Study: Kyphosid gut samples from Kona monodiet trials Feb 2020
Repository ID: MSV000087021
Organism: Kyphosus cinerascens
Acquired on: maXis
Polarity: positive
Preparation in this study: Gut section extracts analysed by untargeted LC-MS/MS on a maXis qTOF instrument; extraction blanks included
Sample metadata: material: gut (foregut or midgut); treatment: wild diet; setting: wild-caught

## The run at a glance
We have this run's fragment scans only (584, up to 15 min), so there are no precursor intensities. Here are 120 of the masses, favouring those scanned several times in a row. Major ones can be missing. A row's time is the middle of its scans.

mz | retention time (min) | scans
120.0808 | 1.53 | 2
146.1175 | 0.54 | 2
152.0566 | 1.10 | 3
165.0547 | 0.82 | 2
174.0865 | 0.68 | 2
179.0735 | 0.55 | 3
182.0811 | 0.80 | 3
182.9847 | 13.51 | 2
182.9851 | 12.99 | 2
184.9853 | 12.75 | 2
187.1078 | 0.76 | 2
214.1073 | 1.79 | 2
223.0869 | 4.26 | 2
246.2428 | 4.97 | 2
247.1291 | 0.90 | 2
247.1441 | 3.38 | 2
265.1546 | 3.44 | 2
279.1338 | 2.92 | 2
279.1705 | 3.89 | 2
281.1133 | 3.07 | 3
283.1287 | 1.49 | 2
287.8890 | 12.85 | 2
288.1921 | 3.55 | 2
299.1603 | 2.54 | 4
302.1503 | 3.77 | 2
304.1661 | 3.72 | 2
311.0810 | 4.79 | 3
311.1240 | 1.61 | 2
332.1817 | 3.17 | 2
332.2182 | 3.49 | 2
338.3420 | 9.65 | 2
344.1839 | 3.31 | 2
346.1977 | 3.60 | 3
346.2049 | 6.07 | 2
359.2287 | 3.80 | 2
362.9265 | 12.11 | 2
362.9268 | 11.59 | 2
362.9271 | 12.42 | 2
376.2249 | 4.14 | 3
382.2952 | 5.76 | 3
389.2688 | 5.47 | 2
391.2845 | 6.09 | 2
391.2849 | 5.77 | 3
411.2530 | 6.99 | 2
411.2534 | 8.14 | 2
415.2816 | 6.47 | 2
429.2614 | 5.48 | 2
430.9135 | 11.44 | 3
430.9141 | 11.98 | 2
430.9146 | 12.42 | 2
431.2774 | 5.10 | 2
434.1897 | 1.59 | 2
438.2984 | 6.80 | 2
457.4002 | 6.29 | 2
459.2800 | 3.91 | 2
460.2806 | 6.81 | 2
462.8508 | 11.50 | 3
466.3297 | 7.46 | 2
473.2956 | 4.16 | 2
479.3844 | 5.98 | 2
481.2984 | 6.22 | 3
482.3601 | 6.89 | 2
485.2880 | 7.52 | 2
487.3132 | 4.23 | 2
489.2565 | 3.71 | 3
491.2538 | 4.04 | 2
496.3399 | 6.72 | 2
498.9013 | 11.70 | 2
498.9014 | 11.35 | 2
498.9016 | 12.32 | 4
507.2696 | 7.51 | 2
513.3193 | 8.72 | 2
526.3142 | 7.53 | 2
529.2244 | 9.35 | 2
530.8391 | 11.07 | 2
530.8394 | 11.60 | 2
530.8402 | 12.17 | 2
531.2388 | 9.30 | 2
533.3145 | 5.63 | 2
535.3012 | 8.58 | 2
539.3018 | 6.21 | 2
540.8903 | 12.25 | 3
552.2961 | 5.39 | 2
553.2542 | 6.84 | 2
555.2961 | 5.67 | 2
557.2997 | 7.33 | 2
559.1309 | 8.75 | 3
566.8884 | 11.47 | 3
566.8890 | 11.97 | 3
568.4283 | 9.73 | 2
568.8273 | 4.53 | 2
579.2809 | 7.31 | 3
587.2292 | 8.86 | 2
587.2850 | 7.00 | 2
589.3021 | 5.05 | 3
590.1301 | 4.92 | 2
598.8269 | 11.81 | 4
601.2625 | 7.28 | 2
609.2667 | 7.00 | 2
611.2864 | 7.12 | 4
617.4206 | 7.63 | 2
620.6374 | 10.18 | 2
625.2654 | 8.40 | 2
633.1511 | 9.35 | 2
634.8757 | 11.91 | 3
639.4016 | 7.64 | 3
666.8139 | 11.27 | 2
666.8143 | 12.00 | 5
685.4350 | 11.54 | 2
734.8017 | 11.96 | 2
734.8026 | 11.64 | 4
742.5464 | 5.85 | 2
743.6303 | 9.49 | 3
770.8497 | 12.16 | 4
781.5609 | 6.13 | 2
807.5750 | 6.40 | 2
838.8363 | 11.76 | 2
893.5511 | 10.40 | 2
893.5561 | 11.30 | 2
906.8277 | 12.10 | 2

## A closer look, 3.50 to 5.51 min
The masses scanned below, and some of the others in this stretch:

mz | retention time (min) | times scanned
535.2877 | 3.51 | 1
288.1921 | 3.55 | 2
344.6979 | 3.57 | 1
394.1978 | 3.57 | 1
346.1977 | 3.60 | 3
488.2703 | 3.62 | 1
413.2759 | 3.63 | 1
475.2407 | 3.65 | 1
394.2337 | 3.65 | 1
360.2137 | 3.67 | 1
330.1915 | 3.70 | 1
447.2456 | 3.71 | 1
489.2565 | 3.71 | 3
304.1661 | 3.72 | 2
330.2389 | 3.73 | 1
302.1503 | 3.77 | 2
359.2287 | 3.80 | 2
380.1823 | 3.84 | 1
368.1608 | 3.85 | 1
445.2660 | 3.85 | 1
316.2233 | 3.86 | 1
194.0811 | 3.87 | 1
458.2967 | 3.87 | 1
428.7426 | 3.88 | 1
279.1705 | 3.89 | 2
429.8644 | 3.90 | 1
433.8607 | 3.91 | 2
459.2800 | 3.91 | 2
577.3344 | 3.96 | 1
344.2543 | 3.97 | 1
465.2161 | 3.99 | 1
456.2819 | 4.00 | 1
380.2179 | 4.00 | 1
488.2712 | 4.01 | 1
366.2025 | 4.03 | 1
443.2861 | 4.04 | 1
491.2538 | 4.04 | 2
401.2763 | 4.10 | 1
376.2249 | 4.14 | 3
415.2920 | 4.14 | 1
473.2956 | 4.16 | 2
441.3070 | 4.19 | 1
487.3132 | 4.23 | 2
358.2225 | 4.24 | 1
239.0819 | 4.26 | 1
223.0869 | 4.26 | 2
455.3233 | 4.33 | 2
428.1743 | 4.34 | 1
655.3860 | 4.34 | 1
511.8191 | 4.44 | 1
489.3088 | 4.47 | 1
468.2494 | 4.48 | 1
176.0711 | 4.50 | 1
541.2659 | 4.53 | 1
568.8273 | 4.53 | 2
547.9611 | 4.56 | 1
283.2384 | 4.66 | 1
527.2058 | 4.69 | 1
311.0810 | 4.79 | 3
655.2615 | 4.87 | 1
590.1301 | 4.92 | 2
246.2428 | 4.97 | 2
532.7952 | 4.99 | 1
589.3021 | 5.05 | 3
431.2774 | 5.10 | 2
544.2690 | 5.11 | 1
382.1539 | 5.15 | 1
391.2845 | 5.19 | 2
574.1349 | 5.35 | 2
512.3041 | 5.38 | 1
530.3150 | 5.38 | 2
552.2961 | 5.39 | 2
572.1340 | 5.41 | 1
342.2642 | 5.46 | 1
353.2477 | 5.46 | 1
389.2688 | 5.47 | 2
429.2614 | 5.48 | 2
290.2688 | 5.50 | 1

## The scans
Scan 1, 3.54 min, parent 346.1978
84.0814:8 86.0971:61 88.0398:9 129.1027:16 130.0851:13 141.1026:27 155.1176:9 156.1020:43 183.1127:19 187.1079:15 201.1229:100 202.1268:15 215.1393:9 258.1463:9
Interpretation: [M+H]+ of C15H27N3O6; a weak lead is Asp-Leu-Val, CC(C)CC(NC(=O)C(N)CC(=O)O)C(=O)NC(C(=O)O)C(C)C or something close to it.
Peak formulas, by exact mass:
  84.0814: C5H10N+
  86.0971: C5H12N+
  88.0398: C3H6NO2+
  129.1027: C6H13N2O+
  141.1026: C7H13N2O+
  155.1176: C8H15N2O+
  156.1020: C8H14NO2+
  183.1127: C9H15N2O2+
  187.1079: C8H15N2O3+
  201.1229: C9H17N2O3+
  215.1393: C10H19N2O3+
Ranked candidates for C15H27N3O6 [M+H]+:
  Asp-Leu-Val, CC(C)CC(NC(=O)C(N)CC(=O)O)C(=O)NC(C(=O)O)C(C)C 0.08
  Asp-Ile-Val, CCC(C)C(NC(=O)C(N)CC(=O)O)C(=O)NC(C(=O)O)C(C)C 0.07
  something else 0.85

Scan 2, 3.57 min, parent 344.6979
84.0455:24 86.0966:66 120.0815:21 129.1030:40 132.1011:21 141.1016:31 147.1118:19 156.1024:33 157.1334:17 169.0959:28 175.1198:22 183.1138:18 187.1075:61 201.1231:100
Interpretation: Low-mass fragments fit 86.0966 C5H12N+.

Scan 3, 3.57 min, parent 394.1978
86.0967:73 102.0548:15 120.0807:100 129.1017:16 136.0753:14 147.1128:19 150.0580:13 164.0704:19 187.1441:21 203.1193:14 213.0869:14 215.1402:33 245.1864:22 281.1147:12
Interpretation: Ion formula probably C19H28N3O6+.
Peak formulas, by exact mass:
  86.0967: C5H12N+
  102.0548: C4H8NO2+
  120.0807: C8H10N+
  129.1017: C6H13N2O+
  136.0753: C8H10NO+
  147.1128: C6H15N2O2+
  164.0704: C9H10NO2+
  187.1441: C9H19N2O2+
  213.0869: C9H13N2O4+
Ranked candidates for C19H27N3O6 [M+H]+:
  Asp-Leu-Phe, CC(C)CC(NC(=O)C(N)CC(=O)O)C(=O)NC(Cc1ccccc1)C(=O)O 0.15
  Leu-Asp-Phe, CC(C)CC(N)C(=O)NC(CC(=O)O)C(=O)NC(Cc1ccccc1)C(=O)O 0.13
  Leu-Phe-Asp, CC(C)CC(N)C(=O)NC(Cc1ccccc1)C(=O)NC(CC(=O)O)C(=O)O 0.10
  Phe-Leu-Asp, CC(C)CC(NC(=O)C(N)Cc1ccccc1)C(=O)NC(CC(=O)O)C(=O)O 0.05
  Phe-Ile-Asp, CCC(C)C(NC(=O)C(N)Cc1ccccc1)C(=O)NC(CC(=O)O)C(=O)O 0.04
  something else 0.53

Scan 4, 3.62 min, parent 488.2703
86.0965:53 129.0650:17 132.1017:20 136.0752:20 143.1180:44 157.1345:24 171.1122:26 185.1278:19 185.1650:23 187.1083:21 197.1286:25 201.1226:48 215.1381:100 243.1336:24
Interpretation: Low-mass fragments fit 143.1180 C7H15N2O+, 132.1017 C6H14NO2+, 86.0965 C5H12N+.

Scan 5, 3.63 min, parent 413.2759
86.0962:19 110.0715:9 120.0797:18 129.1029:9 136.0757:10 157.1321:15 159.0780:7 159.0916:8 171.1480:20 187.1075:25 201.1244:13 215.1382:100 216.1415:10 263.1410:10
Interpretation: Ion formula probably C20H37N4O5+.
Peak formulas, by exact mass:
  86.0962: C5H12N+
  110.0715: C5H8N3+
  129.1029: C6H13N2O+
  136.0757: C8H10NO+
  159.0916: C10H11N2+
  187.1075: C8H15N2O3+
  215.1382: C10H19N2O3+

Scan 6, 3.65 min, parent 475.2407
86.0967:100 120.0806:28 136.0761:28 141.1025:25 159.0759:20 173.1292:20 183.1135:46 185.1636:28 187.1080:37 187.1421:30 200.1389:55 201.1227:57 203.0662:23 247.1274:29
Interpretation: Low-mass fragments fit 159.0759 C6H11N2O3+, 141.1025 C7H13N2O+, 136.0761 C8H10NO+, 120.0806 C8H10N+, 86.0967 C5H12N+.

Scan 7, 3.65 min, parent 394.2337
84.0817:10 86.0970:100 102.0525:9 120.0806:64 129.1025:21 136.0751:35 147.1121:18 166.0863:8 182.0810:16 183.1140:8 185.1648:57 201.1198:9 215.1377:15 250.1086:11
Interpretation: [M+H]+ of C20H31N3O5; a weak lead is Val-Ile-Tyr, CCC(C)C(NC(=O)C(N)C(C)C)C(=O)NC(Cc1ccc(O)cc1)C(=O)O or something close to it. Class: Polypeptides.
Peak formulas, by exact mass:
  84.0817: C5H10N+
  86.0970: C5H12N+
  120.0806: C8H10N+
  129.1025: C6H13N2O+
  136.0751: C8H10NO+
  147.1121: C6H15N2O2+
  166.0863: C9H12NO2+
  182.0810: C9H12NO3+
  185.1648: C10H21N2O+

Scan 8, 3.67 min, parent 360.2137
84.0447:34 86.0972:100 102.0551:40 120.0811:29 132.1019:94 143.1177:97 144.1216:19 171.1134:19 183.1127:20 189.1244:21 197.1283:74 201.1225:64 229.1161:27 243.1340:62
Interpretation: Ion C16H30N3O6+, likely [M+H]+ of C16H29N3O6; structure open.
Peak formulas, by exact mass:
  84.0447: C4H6NO+
  86.0972: C5H12N+
  102.0551: C4H8NO2+
  120.0811: C8H10N+
  132.1019: C6H14NO2+
  143.1177: C7H15N2O+
  171.1134: C8H15N2O2+
  183.1127: C9H15N2O2+
  197.1283: C10H17N2O2+
  201.1225: C9H17N2O3+
  243.1340: C11H19N2O4+
Ranked candidates for C16H29N3O6 [M+H]+:
  Val-Glu-Leu, CC(C)CC(NC(=O)C(CCC(=O)O)NC(=O)C(N)C(C)C)C(=O)O 0.11
  Glu-Leu-Val, CC(C)CC(NC(=O)C(N)CCC(=O)O)C(=O)NC(C(=O)O)C(C)C 0.06
  Val-Glu-Ile, CCC(C)C(NC(=O)C(CCC(=O)O)NC(=O)C(N)C(C)C)C(=O)O 0.06
  Glu-Val-Leu, CC(C)CC(NC(=O)C(NC(=O)C(N)CCC(=O)O)C(C)C)C(=O)O 0.04
  Glu-Ile-Val, CCC(C)C(NC(=O)C(N)CCC(=O)O)C(=O)NC(C(=O)O)C(C)C 0.03
  something else 0.70

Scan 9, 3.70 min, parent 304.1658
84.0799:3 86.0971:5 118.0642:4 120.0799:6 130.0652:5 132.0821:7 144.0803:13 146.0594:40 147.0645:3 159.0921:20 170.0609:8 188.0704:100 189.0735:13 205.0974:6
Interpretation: [M+H]+ of C16H21N3O3; a weak lead is Val-trp, CC(C)C(N)C(=O)NC(Cc1c[nH]c2ccccc12)C(=O)O or something close to it. Class: Carboxylic acids and derivatives.
Peak formulas, by exact mass:
  86.0971: C5H12N+
  118.0642: C8H8N+
  120.0799: C8H10N+
  130.0652: C9H8N+
  144.0803: C10H10N+
  146.0594: C9H8NO+
  159.0921: C10H11N2+
  170.0609: C11H8NO+
  188.0704: C11H10NO2+
  205.0974: C11H13N2O2+

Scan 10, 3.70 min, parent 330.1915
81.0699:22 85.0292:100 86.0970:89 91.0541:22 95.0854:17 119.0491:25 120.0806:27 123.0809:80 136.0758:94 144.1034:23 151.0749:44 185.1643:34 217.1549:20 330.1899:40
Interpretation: Probably CAR 9:2;O2, C16H27NO6, as [M+H]+.
Peak formulas, by exact mass:
  81.0699: C6H9+
  85.0292: C4H5O2+
  86.0970: C5H12N+
  91.0541: C7H7+
  95.0854: C7H11+
  119.0491: C8H7O+
  120.0806: C8H10N+
  123.0809: C8H11O+
  136.0758: C8H10NO+
  151.0749: C9H11O2+
  330.1899: C16H28NO6+ (precursor)

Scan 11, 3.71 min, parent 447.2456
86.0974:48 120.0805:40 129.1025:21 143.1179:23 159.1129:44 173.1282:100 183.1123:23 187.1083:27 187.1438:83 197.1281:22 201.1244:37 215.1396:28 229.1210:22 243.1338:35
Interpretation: Ion formula probably C19H35N4O8+.
Peak formulas, by exact mass:
  86.0974: C5H12N+
  120.0805: C8H10N+
  129.1025: C6H13N2O+
  143.1179: C7H15N2O+
  159.1129: C7H15N2O2+
  173.1282: C8H17N2O2+
  183.1123: C9H15N2O2+
  187.1083: C8H15N2O3+
  187.1438: C9H19N2O2+
  197.1281: C10H17N2O2+
  215.1396: C10H19N2O3+
  229.1210: C13H15N3O+•
  243.1338: C11H19N2O4+

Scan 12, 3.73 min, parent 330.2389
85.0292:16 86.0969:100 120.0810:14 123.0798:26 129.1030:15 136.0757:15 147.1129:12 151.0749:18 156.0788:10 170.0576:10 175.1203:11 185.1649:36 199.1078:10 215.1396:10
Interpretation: Ion formula probably C16H32N3O4+.
Peak formulas, by exact mass:
  85.0292: C4H5O2+
  86.0969: C5H12N+
  120.0810: C8H10N+
  123.0798: C8H11O+
  129.1030: C6H13N2O+
  136.0757: C8H10NO+
  147.1129: C6H15N2O2+
  151.0749: C9H11O2+
  185.1649: C10H21N2O+
  199.1078: C9H15N2O3+
  215.1396: C10H19N2O3+
Ranked candidates for C16H31N3O4 [M+H]+:
  Leu-Val-Val, CC(C)CC(N)C(=O)NC(C(=O)NC(C(=O)O)C(C)C)C(C)C 0.20
  Ile-Val-Val, CCC(C)C(N)C(=O)NC(C(=O)NC(C(=O)O)C(C)C)C(C)C 0.07
  something else 0.73

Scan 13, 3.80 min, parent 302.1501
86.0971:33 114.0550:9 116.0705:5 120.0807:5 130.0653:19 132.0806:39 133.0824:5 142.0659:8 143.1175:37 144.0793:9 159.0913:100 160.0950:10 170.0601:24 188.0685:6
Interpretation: [M+H]+ of C16H19N3O3; probably trp-pro, NC(Cc1c[nH]c2ccccc12)C(=O)N1CCCC1C(=O)O or a near isomer. Class: Carboxylic acids and derivatives.
Peak formulas, by exact mass:
  86.0971: C5H12N+
  114.0550: C5H8NO2+
  116.0705: C5H10NO2+
  120.0807: C8H10N+
  130.0653: C9H8N+
  132.0806: C9H10N+
  142.0659: C10H8N+
  143.1175: C7H15N2O+
  159.0913: C10H11N2+
  170.0601: C11H8NO+

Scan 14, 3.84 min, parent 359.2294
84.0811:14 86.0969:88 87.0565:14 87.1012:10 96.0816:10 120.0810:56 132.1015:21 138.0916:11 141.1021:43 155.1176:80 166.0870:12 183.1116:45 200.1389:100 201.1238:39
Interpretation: [M+H]+ of C16H30N4O5; a weak lead is Asn-Leu-Ile, CCC(C)C(NC(=O)C(CC(C)C)NC(=O)C(N)CC(N)=O)C(=O)O or something close to it. Class: Polypeptides.
Peak formulas, by exact mass:
  84.0811: C5H10N+
  86.0969: C5H12N+
  96.0816: C6H10N+
  120.0810: C8H10N+
  132.1015: C6H14NO2+
  138.0916: C8H12NO+
  141.1021: C7H13N2O+
  155.1176: C8H15N2O+
  166.0870: C9H12NO2+
  200.1389: C9H18N3O2+
  201.1238: C9H17N2O3+

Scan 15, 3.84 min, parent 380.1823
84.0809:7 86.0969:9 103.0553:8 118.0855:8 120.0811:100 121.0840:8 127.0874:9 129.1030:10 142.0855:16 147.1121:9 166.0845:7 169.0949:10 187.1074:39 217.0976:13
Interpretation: Ion formula probably C18H26N3O6+.
Peak formulas, by exact mass:
  84.0809: C5H10N+
  86.0969: C5H12N+
  118.0855: C5H12NO2+
  120.0811: C8H10N+
  127.0874: C6H11N2O+
  129.1030: C6H13N2O+
  142.0855: C7H12NO2+
  147.1121: C6H15N2O2+
  187.1074: C8H15N2O3+
  217.0976: C12H13N2O2+
Ranked candidates for C18H25N3O6 [M+H]+:
  Asp-Val-Phe, CC(C)C(NC(=O)C(N)CC(=O)O)C(=O)NC(Cc1ccccc1)C(=O)O 0.08
  Phe-Asp-Val, CC(C)C(NC(=O)C(CC(=O)O)NC(=O)C(N)Cc1ccccc1)C(=O)O 0.07
  Val-Asp-Phe, CC(C)C(N)C(=O)NC(CC(=O)O)C(=O)NC(Cc1ccccc1)C(=O)O 0.06
  something else 0.79

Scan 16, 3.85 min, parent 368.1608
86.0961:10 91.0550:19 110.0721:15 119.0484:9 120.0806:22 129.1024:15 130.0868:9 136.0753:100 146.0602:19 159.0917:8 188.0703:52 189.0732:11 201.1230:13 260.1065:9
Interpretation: [M+H]+ of C20H21N3O4; a weak lead is YW dipeptide, NC(Cc1ccc(O)cc1)C(=O)NC(Cc1c[nH]c2ccccc12)C(=O)O or something close to it. Class: Carboxylic acids and derivatives.
Peak formulas, by exact mass:
  86.0961: C5H12N+
  91.0550: C7H7+
  110.0721: C5H8N3+
  119.0484: C8H7O+
  120.0806: C8H10N+
  129.1024: C6H13N2O+
  130.0868: C6H12NO2+
  136.0753: C8H10NO+
  146.0602: C9H8NO+
  159.0917: C10H11N2+
  188.0703: C11H10NO2+
  260.1065: C18H14NO+

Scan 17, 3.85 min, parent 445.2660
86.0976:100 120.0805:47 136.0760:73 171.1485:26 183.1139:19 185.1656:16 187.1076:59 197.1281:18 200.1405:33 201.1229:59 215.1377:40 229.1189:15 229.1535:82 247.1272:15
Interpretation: Ion C20H37N4O7+, likely [M+H]+ of C20H36N4O7; structure open. A better scan would help confirm this.
Peak formulas, by exact mass:
  120.0805: C8H10N+
  136.0760: C8H10NO+
  171.1485: C9H19N2O+
  185.1656: C10H21N2O+
  187.1076: C8H15N2O3+
  197.1281: C10H17N2O2+
  201.1229: C9H17N2O3+
  229.1189: C10H17N2O4+

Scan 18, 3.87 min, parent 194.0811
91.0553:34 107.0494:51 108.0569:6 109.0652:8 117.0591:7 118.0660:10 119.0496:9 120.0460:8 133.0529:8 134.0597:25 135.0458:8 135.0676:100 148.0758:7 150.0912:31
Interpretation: Ion C10H12NO3+, likely [M+H]+ of C10H11NO3; structure open.
Peak formulas, by exact mass:
  107.0494: C7H7O+
  109.0652: C7H9O+
  118.0660: C8H8N+
  119.0496: C8H7O+
  134.0597: C8H8NO+
  135.0676: C8H9NO+•
  148.0758: C9H10NO+
  150.0912: C9H12NO+

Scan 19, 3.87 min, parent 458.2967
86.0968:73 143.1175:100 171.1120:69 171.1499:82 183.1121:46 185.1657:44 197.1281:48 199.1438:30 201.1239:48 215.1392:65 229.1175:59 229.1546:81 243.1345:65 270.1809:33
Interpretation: Ion formula probably C21H40N5O6+. The call may need more than this one scan.
Peak formulas, by exact mass:
  86.0968: C5H12N+
  143.1175: C7H15N2O+
  171.1120: C8H15N2O2+
  171.1499: C9H19N2O+
  183.1121: C9H15N2O2+
  185.1657: C10H21N2O+
  197.1281: C10H17N2O2+
  199.1438: C10H19N2O2+
  201.1239: C9H17N2O3+
  215.1392: C10H19N2O3+
  229.1175: C10H17N2O4+
  229.1546: C11H21N2O3+
  243.1345: C11H19N2O4+
  270.1809: C13H24N3O3+

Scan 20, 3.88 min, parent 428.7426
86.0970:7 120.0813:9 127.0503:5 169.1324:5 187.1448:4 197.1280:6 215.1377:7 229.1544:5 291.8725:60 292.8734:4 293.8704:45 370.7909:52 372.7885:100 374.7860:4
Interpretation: Low-mass fragments fit 120.0813 C8H10N+, 86.0970 C5H12N+.

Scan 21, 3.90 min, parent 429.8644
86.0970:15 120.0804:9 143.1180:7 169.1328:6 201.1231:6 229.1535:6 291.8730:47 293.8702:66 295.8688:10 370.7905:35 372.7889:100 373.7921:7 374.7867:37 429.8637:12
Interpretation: Likely inorganic or metal-containing ion.

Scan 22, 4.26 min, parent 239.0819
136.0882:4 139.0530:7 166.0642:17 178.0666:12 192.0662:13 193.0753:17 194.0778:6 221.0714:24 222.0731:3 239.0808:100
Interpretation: Ion formula probably C14H11N2O2+. The call may need more than this one scan.
Peak formulas, by exact mass:
  166.0642: C12H8N+
  193.0753: C13H9N2+
  221.0714: C14H9N2O+
  239.0808: C14H11N2O2+ (precursor)
Ranked candidates for C14H10N2O2 [M+H]+:
  6-methylphenazine-1-carboxylic acid, Cc1cccc2nc3c(C(=O)O)cccc3nc12 0.10
  CC(=O)c1cccc2nc3c(O)cccc3nc12 (in silico) 0.09
  1-(2-hydroxyphenazin-1-yl)ethanone, CC(=O)c1c(O)ccc2nc3ccccc3nc12 0.03
  something else 0.78

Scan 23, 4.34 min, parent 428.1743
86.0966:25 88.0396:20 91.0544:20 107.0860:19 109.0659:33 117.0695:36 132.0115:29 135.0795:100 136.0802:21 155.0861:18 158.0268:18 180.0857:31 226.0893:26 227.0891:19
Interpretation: Low-mass fragments fit 155.0861 C12H11+, 117.0695 C9H9+, 107.0860 C8H11+, 91.0544 C7H7+, 88.0396 C3H6NO2+, 86.0966 C5H12N+.

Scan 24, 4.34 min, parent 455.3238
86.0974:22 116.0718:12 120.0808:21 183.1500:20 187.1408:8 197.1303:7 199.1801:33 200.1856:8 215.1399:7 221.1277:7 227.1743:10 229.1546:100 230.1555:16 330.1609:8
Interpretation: Ion C23H43N4O5+, likely [M+H]+ of C23H42N4O5; structure open. Class: Polypeptides.
Peak formulas, by exact mass:
  86.0974: C5H12N+
  120.0808: C8H10N+
  183.1500: C10H19N2O+
  199.1801: C11H23N2O+
  215.1399: C10H19N2O3+
  221.1277: C12H17N2O2+
  229.1546: C11H21N2O3+

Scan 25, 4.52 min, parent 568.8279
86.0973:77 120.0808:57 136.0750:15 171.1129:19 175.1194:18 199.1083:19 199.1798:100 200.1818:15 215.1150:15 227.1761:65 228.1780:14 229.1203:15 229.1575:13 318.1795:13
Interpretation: Low-mass fragments fit 171.1129 C8H15N2O2+, 120.0808 C8H10N+.

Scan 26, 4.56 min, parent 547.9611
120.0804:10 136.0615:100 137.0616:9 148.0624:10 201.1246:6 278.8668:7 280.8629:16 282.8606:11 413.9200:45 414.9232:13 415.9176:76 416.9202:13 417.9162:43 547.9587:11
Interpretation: Likely inorganic or metal-containing ion.

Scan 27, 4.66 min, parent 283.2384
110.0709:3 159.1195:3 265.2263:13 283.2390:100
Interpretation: Ion formula probably C16H31N2O2+.

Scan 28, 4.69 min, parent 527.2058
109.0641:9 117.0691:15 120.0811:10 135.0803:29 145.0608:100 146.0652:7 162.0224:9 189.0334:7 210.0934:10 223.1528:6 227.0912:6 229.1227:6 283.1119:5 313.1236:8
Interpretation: Low-mass fragments fit 145.0608 C5H9N2O3+, 135.0803 C9H11O+, 120.0811 C8H10N+.

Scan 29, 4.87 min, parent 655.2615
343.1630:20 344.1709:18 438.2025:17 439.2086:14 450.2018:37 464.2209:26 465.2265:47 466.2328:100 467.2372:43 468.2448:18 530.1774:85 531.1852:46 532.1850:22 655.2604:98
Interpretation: Formula candidates: C32H39N4O11+ 0.09.

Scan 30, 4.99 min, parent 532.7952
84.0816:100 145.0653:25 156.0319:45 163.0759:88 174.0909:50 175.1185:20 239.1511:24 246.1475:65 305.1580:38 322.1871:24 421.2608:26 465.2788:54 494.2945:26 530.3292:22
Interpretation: Not annotated.

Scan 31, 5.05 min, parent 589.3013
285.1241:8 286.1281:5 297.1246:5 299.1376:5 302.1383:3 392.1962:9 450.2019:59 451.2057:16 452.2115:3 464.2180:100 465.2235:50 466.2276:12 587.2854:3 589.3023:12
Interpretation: Ion C33H41N4O6+, likely [M+H]+ of C33H40N4O6; structure open. Class: Tetrapyrroles and derivatives.
Peak formulas, by exact mass:
  285.1241: C16H17N2O3+
  286.1281: C13H20NO6+
  392.1962: C23H26N3O3+
  450.2019: C25H28N3O5+
  464.2180: C26H30N3O5+
  589.3023: C33H41N4O6+ (precursor)
Ranked candidates for C33H40N4O6 [M+H]+:
  CC=C1C(=CC2=NC(=Cc3[nH]c(CC4NC(=O)C(CC)=C4C)c(C)c3CCC(=O)O)C(CCC(=O)O)=C2C)NC(=O)C1C (in silico) 0.13
  something else 0.87

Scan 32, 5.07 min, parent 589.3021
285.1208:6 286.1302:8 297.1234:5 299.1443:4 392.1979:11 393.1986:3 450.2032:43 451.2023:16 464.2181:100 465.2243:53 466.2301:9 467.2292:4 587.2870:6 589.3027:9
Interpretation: Ion C33H41N4O6+, likely [M+H]+ of C33H40N4O6; structure open. Class: Tetrapyrroles and derivatives.
Peak formulas, by exact mass:
  297.1234: C17H17N2O3+
  450.2032: C25H28N3O5+
  464.2181: C26H30N3O5+
  465.2243: C26H31N3O5+•
  589.3027: C33H41N4O6+ (precursor)
Ranked candidates for C33H40N4O6 [M+H]+:
  CC=C1C(=CC2=NC(=Cc3[nH]c(CC4NC(=O)C(CC)=C4C)c(C)c3CCC(=O)O)C(CCC(=O)O)=C2C)NC(=O)C1C (in silico) 0.13
  something else 0.87

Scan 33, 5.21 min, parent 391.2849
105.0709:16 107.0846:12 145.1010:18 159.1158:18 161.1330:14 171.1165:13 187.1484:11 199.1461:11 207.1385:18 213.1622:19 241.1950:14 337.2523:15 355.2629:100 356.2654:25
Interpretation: The ion is C24H39O4+. Class: Steroids and steroid derivatives.
Peak formulas, by exact mass:
  107.0846: C8H11+
  145.1010: C11H13+
  161.1330: C12H17+
  171.1165: C13H15+
  187.1484: C14H19+
  207.1385: C13H19O2+
  241.1950: C18H25+
  337.2523: C24H33O+
  355.2629: C24H35O2+

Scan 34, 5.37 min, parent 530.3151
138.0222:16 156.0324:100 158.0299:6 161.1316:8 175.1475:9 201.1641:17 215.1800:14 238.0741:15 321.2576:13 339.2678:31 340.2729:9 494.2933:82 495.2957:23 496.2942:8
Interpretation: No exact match. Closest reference: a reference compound, CC(CCC(=O)NC(CCS(=O)(=O)O)C(=O)O)C1CCC2C3C(O)CC4CC(O)CCC4(C)C3CCC12C ([M+H]+ 558.3095), shifted by -27.9949 (-CO). (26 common, 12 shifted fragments) Likely C27H47NO7S, observed as [M+H]+.
Peak formulas, by exact mass:
  138.0222: C3H8NO3S+
  156.0324: C3H10NO4S+
  158.0299: C2H8NO7+
  161.1316: C12H17+
  175.1475: C13H19+
  201.1641: C15H21+
  215.1800: C16H23+
  238.0741: C8H16NO5S+
  321.2576: C24H33+
  339.2678: C24H35O+
  494.2933: C27H44NO5S+

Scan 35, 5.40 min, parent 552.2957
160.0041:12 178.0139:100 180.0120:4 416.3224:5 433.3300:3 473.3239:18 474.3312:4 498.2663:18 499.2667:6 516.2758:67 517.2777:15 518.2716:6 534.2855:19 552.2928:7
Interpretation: Appears at about the same time as scan 34, and together they fit one molecule, C27H47NO7S, as [M+H]+ there and [M+Na]+ here. So this ion is probably C27H47NNaO7S+.
Peak formulas, by exact mass:
  160.0041: C3H7NNaO3S+
  534.2855: C27H45NNaO6S+
  552.2928: C27H47NNaO7S+ (precursor)

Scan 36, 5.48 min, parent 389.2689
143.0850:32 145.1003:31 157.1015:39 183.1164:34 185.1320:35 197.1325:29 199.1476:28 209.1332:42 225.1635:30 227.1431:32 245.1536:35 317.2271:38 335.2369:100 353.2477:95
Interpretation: The ion is C24H37O4+. Class: Steroids and steroid derivatives.
Peak formulas, by exact mass:
  143.0850: C11H11+
  145.1003: C11H13+
  157.1015: C12H13+
  183.1164: C14H15+
  185.1320: C14H17+
  197.1325: C15H17+
  199.1476: C15H19+
  209.1332: C16H17+
  225.1635: C17H21+
  227.1431: C16H19O+
  245.1536: C16H21O2+
  317.2271: C24H29+
  335.2369: C24H31O+
  353.2477: C24H33O2+

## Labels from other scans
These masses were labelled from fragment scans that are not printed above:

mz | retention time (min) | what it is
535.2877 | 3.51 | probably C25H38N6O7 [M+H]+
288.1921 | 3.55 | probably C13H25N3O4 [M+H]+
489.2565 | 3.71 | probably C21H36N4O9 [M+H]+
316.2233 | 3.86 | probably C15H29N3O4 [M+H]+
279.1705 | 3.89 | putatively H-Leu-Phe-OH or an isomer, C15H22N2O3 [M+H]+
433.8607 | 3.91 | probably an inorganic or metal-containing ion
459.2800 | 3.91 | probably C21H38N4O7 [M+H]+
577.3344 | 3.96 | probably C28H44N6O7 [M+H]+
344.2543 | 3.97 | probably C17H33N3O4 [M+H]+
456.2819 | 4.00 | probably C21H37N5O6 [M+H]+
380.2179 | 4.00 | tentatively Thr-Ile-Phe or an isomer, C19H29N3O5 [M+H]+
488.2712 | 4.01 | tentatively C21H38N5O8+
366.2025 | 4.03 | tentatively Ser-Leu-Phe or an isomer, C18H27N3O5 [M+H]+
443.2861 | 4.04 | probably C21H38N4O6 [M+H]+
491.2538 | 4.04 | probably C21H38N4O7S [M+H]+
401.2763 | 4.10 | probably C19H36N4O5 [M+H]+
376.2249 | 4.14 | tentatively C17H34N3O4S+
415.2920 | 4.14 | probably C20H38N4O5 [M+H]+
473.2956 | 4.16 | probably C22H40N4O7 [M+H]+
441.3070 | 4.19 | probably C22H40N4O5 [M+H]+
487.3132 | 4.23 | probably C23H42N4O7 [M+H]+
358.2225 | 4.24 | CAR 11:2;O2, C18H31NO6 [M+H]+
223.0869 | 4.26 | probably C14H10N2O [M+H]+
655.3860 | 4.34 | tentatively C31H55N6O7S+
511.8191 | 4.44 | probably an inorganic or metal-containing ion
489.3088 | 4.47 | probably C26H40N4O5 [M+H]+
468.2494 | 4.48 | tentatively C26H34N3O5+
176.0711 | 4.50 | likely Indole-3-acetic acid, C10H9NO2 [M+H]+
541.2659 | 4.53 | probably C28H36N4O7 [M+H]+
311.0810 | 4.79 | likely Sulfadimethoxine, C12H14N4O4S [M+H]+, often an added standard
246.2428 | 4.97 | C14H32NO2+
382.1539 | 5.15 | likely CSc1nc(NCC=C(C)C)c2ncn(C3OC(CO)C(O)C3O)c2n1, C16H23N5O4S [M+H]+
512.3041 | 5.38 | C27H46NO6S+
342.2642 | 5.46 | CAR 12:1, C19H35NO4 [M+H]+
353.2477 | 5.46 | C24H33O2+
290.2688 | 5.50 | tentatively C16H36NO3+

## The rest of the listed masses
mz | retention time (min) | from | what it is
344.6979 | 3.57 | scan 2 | unknown
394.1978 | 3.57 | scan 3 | tentatively C19H28N3O6+
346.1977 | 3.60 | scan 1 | tentatively Asp-Leu-Val or an isomer, C15H27N3O6 [M+H]+
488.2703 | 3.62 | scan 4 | unknown
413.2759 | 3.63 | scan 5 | tentatively C20H37N4O5+
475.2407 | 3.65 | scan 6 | unknown
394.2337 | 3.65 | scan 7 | tentatively Val-Ile-Tyr or an isomer, C20H31N3O5 [M+H]+
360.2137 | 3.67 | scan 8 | probably C16H29N3O6 [M+H]+
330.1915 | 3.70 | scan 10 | likely CAR 9:2;O2, C16H27NO6 [M+H]+
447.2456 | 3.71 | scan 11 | tentatively C19H35N4O8+
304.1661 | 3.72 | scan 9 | tentatively Val-trp or an isomer, C16H21N3O3 [M+H]+
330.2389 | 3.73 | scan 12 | tentatively C16H32N3O4+
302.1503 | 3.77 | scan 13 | likely trp-pro or an isomer, C16H19N3O3 [M+H]+
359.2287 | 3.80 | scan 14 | tentatively Asn-Leu-Ile or an isomer, C16H30N4O5 [M+H]+
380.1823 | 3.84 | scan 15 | tentatively C18H26N3O6+
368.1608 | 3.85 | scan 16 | tentatively YW dipeptide or an isomer, C20H21N3O4 [M+H]+
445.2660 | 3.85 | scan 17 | probably C20H36N4O7 [M+H]+
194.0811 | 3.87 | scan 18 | probably C10H11NO3 [M+H]+
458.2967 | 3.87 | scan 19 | tentatively C21H40N5O6+
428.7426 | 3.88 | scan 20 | unknown
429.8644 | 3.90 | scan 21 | probably an inorganic or metal-containing ion
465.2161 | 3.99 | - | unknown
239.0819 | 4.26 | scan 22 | tentatively C14H11N2O2+
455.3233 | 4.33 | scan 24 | probably C23H42N4O5 [M+H]+
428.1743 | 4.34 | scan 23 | unknown
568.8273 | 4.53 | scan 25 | unknown
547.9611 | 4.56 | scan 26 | probably an inorganic or metal-containing ion
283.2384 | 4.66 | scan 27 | tentatively C16H31N2O2+
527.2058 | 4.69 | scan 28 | unknown
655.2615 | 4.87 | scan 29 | unknown
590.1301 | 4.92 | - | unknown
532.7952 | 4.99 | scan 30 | unknown
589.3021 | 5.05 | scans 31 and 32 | probably C33H40N4O6 [M+H]+
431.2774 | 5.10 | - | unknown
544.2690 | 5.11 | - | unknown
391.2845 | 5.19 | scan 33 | C24H39O4+
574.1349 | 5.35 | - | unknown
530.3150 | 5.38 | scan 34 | probably C27H47NO7S [M+H]+
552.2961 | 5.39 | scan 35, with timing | probably [M+Na]+ of the molecule that gives 530.3150 (C27H47NO7S)
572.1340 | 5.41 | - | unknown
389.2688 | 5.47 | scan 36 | C24H37O4+
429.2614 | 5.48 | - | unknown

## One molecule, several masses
- At 5.38 min, 2 masses probably come from one molecule, C27H47NO7S: 530.3150 [M+H]+ and 552.2961 [M+Na]+.